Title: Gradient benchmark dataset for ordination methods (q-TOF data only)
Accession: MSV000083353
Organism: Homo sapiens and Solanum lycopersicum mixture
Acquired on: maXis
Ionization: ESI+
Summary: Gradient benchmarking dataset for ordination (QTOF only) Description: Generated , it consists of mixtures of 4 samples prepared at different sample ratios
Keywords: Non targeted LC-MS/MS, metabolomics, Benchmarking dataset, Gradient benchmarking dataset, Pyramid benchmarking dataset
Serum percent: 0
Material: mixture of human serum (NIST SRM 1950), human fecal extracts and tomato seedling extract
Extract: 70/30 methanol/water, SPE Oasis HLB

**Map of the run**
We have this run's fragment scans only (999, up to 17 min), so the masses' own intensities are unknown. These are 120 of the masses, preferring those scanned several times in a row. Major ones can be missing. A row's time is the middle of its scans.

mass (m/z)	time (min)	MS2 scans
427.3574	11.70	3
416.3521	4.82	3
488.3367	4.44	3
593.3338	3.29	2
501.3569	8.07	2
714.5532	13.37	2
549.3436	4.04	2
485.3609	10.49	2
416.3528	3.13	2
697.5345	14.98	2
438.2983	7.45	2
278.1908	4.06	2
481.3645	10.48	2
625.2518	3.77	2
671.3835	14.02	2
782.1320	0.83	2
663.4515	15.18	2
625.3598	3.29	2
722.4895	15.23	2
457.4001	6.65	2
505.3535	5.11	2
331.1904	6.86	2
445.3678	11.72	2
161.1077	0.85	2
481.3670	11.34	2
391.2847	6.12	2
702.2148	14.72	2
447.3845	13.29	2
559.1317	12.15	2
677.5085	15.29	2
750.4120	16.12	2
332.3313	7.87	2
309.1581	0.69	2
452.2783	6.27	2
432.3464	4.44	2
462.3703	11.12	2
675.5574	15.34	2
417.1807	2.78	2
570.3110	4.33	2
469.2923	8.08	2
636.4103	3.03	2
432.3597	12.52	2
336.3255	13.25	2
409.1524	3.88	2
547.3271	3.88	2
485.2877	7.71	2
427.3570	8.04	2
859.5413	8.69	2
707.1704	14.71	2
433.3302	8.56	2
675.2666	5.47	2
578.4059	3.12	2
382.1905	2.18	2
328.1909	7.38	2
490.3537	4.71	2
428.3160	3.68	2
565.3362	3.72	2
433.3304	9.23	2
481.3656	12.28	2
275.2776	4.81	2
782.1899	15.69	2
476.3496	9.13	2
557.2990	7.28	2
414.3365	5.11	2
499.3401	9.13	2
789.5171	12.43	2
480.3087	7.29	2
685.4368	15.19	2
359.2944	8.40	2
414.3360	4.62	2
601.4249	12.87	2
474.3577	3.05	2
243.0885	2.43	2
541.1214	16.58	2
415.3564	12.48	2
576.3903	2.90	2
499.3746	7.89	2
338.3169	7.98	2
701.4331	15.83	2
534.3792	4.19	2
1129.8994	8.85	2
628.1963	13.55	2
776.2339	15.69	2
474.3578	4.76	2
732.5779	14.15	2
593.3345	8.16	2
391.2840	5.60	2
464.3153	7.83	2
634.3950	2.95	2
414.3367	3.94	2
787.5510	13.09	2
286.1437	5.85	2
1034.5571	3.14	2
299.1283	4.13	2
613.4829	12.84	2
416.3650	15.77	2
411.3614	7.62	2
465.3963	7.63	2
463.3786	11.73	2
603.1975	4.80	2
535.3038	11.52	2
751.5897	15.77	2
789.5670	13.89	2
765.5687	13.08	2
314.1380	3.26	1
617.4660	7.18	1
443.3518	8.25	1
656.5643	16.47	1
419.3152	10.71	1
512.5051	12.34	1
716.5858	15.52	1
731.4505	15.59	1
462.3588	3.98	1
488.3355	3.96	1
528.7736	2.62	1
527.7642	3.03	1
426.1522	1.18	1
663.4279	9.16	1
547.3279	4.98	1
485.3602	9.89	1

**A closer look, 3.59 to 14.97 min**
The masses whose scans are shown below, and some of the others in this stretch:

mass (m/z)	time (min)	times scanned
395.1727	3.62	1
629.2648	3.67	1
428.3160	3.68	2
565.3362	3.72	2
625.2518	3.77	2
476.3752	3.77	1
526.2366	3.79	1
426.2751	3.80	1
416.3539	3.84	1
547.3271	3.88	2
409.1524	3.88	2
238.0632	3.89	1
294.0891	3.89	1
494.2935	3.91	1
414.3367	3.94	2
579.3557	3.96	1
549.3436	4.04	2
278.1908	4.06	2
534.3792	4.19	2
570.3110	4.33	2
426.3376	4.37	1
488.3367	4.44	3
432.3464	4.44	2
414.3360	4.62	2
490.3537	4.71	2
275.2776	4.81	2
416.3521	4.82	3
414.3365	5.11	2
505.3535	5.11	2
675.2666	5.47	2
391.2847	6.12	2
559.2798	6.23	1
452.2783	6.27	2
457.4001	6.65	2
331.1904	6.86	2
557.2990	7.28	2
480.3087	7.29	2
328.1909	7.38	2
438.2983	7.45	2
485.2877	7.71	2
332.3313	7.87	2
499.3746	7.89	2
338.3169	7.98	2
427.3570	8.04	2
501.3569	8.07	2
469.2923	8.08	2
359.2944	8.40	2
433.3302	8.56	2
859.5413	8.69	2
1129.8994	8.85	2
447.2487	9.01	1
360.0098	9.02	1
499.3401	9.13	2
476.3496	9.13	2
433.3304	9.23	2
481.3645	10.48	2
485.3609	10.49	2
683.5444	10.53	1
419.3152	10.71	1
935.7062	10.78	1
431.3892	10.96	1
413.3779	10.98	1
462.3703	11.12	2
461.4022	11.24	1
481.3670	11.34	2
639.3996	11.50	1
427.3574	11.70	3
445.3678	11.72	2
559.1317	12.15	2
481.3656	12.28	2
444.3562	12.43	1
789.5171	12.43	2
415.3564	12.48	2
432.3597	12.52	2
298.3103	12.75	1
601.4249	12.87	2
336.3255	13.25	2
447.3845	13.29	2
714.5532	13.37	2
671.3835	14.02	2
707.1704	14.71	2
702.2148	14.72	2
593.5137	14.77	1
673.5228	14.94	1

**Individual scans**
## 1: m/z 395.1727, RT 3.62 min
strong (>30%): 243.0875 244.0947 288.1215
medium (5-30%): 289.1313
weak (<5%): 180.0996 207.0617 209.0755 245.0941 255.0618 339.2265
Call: Ion formula probably C21H23N4O4+.
Annotated peaks: 289.1313: C16H19NO4+•; 244.0947: C12H12N4O2+•; 243.0875: C12H11N4O2+ (loss of C9H12O2)

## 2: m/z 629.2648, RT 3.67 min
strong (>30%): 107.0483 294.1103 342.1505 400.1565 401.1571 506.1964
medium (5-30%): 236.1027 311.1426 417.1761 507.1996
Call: Ion formula probably C39H37N2O6+.
Annotated peaks: 506.1964: C32H28NO5+ (loss of C7H9NO); 400.1565: C28H20N2O+•; 342.1505: C23H20NO2+; 311.1426: C23H19O+; 294.1103: C15H18O6+•; 107.0483: C7H7O+

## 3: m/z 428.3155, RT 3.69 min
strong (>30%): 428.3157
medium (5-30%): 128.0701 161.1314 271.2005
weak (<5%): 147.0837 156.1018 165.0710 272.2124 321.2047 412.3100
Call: Ion formula probably C27H42NO3+.

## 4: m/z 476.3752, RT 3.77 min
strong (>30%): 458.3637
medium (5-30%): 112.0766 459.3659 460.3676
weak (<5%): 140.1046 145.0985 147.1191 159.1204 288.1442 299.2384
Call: Ion formula C29H50NO4+; adduct and structure open. A better scan would help confirm this.
Annotated peaks: 458.3637: C29H48NO3+ (loss of H2O); 112.0766: C6H10NO+

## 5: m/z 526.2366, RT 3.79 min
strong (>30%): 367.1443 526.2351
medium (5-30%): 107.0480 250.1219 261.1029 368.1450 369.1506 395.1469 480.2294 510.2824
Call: Ion formula probably C28H33FN3O6+. A better scan would help confirm this.
Annotated peaks: 526.2351: C28H33FN3O6+ (precursor); 480.2294: C27H31FN3O4+ (loss of CH2O2); 367.1443: C21H20FN2O3+ (loss of C7H13NO3); 250.1219: C17H16NO+

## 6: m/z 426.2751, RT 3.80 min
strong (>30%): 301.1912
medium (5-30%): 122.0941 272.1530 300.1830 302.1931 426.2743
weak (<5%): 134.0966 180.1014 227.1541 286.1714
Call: Ion formula probably C25H36N3O3+.
Annotated peaks: 426.2743: C25H36N3O3+ (precursor); 301.1912: C18H25N2O2+ (loss of C7H11NO); 300.1830: C18H24N2O2+•; 180.1014: C10H14NO2+

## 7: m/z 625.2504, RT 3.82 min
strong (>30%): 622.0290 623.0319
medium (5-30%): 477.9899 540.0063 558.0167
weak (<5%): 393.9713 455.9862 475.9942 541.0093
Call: Ion formula probably C36H37N2O8+. Much of the strong signal is not assigned to this ion.

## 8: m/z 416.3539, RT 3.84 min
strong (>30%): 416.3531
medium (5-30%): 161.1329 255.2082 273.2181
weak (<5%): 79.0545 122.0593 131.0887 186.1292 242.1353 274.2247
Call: [M+H]+ of C27H45NO2; probably Tomatidine, CC1CCC2(NC1)OC1CC3C4CCC5CC(O)CCC5(C)C4CCC3(C)C1C2C or a near isomer.

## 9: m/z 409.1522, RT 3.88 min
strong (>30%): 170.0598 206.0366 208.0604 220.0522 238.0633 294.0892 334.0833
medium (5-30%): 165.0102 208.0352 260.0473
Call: [M+H]+ of C20H25ClN2O5; best candidate, uncertain: amlodipine, CCOC(=O)C1=C(COCCN)NC(C)=C(C(=O)OC)C1c1ccccc1Cl.
Chance of each structure for C20H25ClN2O5 [M+H]+: 0.61 amlodipine, CCOC(=O)C1=C(COCCN)NC(C)=C(C(=O)OC)C1c1ccccc1Cl; 0.39 other
Annotated peaks: 334.0833: C17H17ClNO4+ (loss of C3H9NO); 294.0892: C15H17ClNO3+ (loss of C5H9NO2); 260.0473: C14H11ClNO2+ (loss of C6H15NO3); 238.0633: C12H13ClNO2+ (loss of C8H13NO3); 220.0522: C12H11ClNO+ (loss of C8H15NO4); 208.0604: C10H10NO4+; 206.0366: C11H9ClNO+; 170.0598: C11H8NO+; 165.0102: C9H6ClO+

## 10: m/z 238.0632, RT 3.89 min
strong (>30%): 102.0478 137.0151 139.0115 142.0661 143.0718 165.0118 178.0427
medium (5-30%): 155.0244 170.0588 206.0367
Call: Ion formula probably C12H13ClNO2+. The call may need more than this one scan.

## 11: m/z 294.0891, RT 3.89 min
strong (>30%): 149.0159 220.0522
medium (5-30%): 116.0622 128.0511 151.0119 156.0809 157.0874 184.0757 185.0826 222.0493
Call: Ion formula probably C15H17ClNO3+.
Annotated peaks: 220.0522: C12H11ClNO+ (loss of C3H6O2); 185.0826: C12H11NO+•; 184.0757: C12H10NO+ (loss of C3H7ClO2); 156.0809: C11H10N+ (loss of C4H7ClO3); 149.0159: C9H6Cl+ (loss of C6H11NO3); 116.0622: C9H8+•

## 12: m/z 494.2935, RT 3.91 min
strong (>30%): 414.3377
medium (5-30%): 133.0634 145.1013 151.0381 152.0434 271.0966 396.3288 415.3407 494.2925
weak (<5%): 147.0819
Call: Ion formula probably C27H44NO5S+.
Annotated peaks: 494.2925: C27H44NO5S+ (precursor); 414.3377: C27H44NO2+ (loss of SO3); 271.0966: C16H15O4+; 151.0381: C8H7O3+; 145.1013: C11H13+

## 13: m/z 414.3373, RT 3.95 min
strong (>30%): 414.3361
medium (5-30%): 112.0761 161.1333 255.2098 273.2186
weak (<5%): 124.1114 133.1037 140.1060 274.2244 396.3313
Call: Ion formula probably C27H44NO2+. Another ion of the same compound would help confirm this.
Annotated peaks: 414.3361: C27H44NO2+ (precursor); 255.2098: C19H27+ (loss of C8H17NO2); 161.1333: C12H17+; 140.1060: C8H14NO+; 124.1114: C8H14N+; 112.0761: C6H10NO+

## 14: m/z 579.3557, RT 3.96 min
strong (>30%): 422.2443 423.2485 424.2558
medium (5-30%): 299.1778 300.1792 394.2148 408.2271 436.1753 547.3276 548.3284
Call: Ion formula probably C33H47N4O5+.
Annotated peaks: 547.3276: C32H43N4O4+ (loss of CH4O); 422.2443: C25H32N3O3+ (loss of C8H15NO2); 408.2271: C24H30N3O3+ (loss of C9H17NO2); 299.1778: C23H23+

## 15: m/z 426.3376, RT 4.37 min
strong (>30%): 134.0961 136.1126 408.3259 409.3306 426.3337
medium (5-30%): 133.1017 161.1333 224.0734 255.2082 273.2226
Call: Neutral losses: H2O to 408.3259. Candidate ion formulas, none certain: C28H44NO2+, score 0.96. The first would be C28H43NO2 as [M+H]+. Under C28H44NO2+: fragments: 408.3259 C28H42NO+, 273.2226 C19H29O+, 161.1333 C12H17+, 136.1126 C9H14N+, 134.0961 C9H12N+, 133.1017 C10H13+.

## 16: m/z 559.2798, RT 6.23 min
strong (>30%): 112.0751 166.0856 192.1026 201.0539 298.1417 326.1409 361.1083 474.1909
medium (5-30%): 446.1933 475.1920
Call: No confident match or formula.

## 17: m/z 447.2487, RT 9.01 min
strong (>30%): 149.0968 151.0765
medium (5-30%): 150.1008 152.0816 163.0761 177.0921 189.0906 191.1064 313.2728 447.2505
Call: Ion formula probably C20H41NaO7P+. The call may need more than this one scan.
Chance of each structure for C20H41O7P [M+Na]+: 0.33 CCCCCCCCCCCCCCCC(=O)OCC(O)COP(=O)(O)OC; 0.67 other
Annotated peaks: 447.2505: C20H41NaO7P+ (precursor); 313.2728: C19H37O3+ (loss of CH4NaO4P); 191.1064: C12H15O2+; 189.0906: C12H13O2+; 163.0761: C10H11O2+; 149.0968: C10H13O+

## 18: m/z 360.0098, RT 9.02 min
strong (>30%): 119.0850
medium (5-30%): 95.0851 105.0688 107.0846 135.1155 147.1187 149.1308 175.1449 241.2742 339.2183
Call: Low-mass fragments fit 119.0850 C9H11+, 95.0851 C7H11+.

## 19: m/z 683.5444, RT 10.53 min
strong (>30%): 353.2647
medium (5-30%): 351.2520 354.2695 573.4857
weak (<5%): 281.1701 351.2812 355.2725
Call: Ion formula C38H76NaO8+; adduct and structure open.
Annotated peaks: 353.2647: C19H38NaO4+

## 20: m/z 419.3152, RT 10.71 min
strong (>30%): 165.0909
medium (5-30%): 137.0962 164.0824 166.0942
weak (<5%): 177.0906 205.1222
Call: Ion formula probably C26H43O4+.
Annotated peaks: 165.0909: C10H13O2+; 164.0824: C10H12O2+•; 137.0962: C9H13O+

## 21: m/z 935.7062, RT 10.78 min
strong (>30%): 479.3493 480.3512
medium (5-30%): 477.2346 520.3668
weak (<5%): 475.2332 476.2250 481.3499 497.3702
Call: Ion formula probably C60H96NaO6+.

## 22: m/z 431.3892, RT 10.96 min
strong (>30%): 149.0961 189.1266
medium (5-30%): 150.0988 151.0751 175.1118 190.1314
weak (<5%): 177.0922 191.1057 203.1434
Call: [M+H]+ of C29H50O2; a weak lead is alpha-Tocopherol, Cc1c(C)c2c(c(C)c1O)CCC(C)(CCCC(C)CCCC(C)CCCC(C)C)O2 or something close to it.
Chance of each structure for C29H50O2 [M+H]+: 0.06 alpha-Tocopherol, Cc1c(C)c2c(c(C)c1O)CCC(C)(CCCC(C)CCCC(C)CCCC(C)C)O2; 0.06 Cc1cc(C)c2c(c1C)OC(C)(CCCC(C)CCCC(C)CCCC(C)C)C(O)C2; 0.06 Cc1cc(C)c2c(c1C)OC(C)(CCCC(C)CCCC(C)CCCC(C)CO)CC2 (in silico); 0.04 Cc1c(C)c2c(c(C)c1O)CC(C)(CCCC(C)CCCC(C)CCCC(C)C)OC2; 0.78 other
Annotated peaks: 203.1434: C14H19O+; 189.1266: C13H17O+; 175.1118: C12H15O+; 151.0751: C9H11O2+; 149.0961: C10H13O+

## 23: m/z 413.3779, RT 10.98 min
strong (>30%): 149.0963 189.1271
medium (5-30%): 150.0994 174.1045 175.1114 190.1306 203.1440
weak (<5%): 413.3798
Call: Appears at about the same time as scan 22, and together they fit one molecule, C29H50O2, as [M+H]+ there and [M+H-H2O]+ here. So this ion is probably C29H49O+.
Annotated peaks: 413.3798: C29H49O+ (precursor); 203.1440: C14H19O+; 189.1271: C13H17O+; 175.1114: C12H15O+; 149.0963: C10H13O+

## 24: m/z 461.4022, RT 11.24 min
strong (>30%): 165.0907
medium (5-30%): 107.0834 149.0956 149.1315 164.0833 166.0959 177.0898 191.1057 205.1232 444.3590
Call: Candidate ion formulas, none certain: C27H57O3S+, score 0.13.

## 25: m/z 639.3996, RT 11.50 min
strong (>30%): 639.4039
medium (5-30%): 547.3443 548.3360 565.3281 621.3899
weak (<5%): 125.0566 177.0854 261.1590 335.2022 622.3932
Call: Neutral losses: H2O to 621.3899, C3H9NO2 to 548.3360.

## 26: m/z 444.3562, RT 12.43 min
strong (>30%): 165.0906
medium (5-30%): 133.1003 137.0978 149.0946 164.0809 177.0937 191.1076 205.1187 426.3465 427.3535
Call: Neutral losses: H2O to 426.3465. Low-mass fragments fit 133.1003 C10H13+. Candidate ion formulas, none certain: C27H46N3O2+, score 0.18.

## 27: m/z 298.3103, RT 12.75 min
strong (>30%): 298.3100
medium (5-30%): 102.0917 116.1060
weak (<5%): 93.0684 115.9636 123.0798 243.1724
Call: Likely formula C19H39NO ([M+H]+, ion C19H40NO+).
Annotated peaks: 298.3100: C19H40NO+ (precursor); 116.1060: C6H14NO+ (loss of C13H26); 102.0917: C5H12NO+ (loss of C14H28)

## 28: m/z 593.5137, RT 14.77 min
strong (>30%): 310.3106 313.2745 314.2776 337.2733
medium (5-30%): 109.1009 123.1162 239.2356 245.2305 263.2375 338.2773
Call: Likely formula C37H68O5 ([M+H]+, ion C37H69O5+). Class: Glycerolipids.
Annotated peaks: 337.2733: C21H37O3+; 313.2745: C19H37O3+; 263.2375: C18H31O+; 239.2356: C16H31O+; 123.1162: C9H15+; 109.1009: C8H13+

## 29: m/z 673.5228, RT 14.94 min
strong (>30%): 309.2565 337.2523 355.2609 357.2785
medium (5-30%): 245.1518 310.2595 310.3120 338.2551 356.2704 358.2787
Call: Not annotated.

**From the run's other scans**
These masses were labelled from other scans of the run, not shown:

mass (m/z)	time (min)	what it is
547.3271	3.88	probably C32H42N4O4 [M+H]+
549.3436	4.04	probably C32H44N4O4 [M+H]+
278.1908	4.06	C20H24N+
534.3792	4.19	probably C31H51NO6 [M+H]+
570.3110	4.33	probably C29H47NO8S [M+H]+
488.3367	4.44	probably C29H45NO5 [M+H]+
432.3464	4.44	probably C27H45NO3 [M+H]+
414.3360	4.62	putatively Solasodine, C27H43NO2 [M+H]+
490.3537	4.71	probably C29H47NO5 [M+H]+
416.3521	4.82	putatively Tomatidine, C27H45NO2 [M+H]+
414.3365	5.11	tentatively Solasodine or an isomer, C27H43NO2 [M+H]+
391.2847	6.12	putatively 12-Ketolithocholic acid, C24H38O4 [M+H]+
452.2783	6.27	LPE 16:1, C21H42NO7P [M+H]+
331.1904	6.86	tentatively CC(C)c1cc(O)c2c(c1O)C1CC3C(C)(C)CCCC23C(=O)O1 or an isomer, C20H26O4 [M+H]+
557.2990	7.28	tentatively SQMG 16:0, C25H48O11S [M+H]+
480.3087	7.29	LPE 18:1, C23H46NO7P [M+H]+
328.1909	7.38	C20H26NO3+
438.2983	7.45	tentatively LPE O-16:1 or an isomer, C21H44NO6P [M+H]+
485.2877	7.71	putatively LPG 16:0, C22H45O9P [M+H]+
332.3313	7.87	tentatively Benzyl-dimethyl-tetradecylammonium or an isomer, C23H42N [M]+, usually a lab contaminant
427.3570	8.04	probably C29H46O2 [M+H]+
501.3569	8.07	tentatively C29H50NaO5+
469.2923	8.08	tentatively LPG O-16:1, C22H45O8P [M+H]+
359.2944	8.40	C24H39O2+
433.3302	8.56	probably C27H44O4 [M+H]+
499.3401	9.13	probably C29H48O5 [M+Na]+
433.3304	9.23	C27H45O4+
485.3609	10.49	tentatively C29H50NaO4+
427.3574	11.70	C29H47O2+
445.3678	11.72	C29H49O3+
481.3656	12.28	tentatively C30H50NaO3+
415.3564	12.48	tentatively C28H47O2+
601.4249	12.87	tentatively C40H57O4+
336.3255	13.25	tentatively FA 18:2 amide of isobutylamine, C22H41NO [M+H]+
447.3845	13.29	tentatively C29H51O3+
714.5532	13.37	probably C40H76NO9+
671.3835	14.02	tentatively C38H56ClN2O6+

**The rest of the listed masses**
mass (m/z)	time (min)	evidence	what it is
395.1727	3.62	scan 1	tentatively C21H23N4O4+
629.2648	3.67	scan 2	tentatively C39H37N2O6+
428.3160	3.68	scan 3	tentatively C27H42NO3+
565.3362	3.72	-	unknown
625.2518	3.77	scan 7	tentatively C36H37N2O8+ (the spectrum may be mixed)
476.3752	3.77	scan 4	probably C29H50NO4+
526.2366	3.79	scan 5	tentatively C28H33FN3O6+
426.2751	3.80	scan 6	tentatively C25H36N3O3+
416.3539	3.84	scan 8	likely Tomatidine or an isomer, C27H45NO2 [M+H]+
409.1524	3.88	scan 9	tentatively amlodipine, C20H25ClN2O5 [M+H]+
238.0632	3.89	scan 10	tentatively C12H13ClNO2+
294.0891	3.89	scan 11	tentatively C15H17ClNO3+
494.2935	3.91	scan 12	tentatively C27H44NO5S+
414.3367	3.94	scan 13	tentatively C27H44NO2+
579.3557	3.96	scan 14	tentatively C33H47N4O5+
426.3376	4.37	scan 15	unknown
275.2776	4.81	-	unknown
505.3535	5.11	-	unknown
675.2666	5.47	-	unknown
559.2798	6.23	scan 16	unknown
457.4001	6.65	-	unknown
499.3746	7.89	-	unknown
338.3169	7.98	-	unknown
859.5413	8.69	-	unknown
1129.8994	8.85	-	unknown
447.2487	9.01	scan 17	tentatively C20H41NaO7P+
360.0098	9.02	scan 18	unknown
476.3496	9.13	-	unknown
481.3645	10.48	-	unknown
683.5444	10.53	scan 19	C38H76NaO8+
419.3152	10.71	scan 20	tentatively C26H43O4+
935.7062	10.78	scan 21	tentatively C60H96NaO6+
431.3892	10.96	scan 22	tentatively alpha-Tocopherol or an isomer, C29H50O2 [M+H]+
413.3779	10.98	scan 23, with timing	probably [M+H-H2O]+ of the molecule that gives 431.3892 (tentatively alpha-Tocopherol or an isomer)
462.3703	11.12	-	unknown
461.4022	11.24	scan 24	unknown
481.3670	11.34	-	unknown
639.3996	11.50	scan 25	unknown
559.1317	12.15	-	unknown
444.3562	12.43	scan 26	unknown
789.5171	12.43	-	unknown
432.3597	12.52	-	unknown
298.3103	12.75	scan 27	probably C19H39NO [M+H]+
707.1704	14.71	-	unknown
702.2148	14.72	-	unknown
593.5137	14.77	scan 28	probably C37H68O5 [M+H]+
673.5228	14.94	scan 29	unknown

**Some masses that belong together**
- At 10.96 min, 2 masses probably come from one molecule, tentatively alpha-Tocopherol or an isomer (C29H50O2): 431.3892 [M+H]+ and 413.3779 [M+H-H2O]+.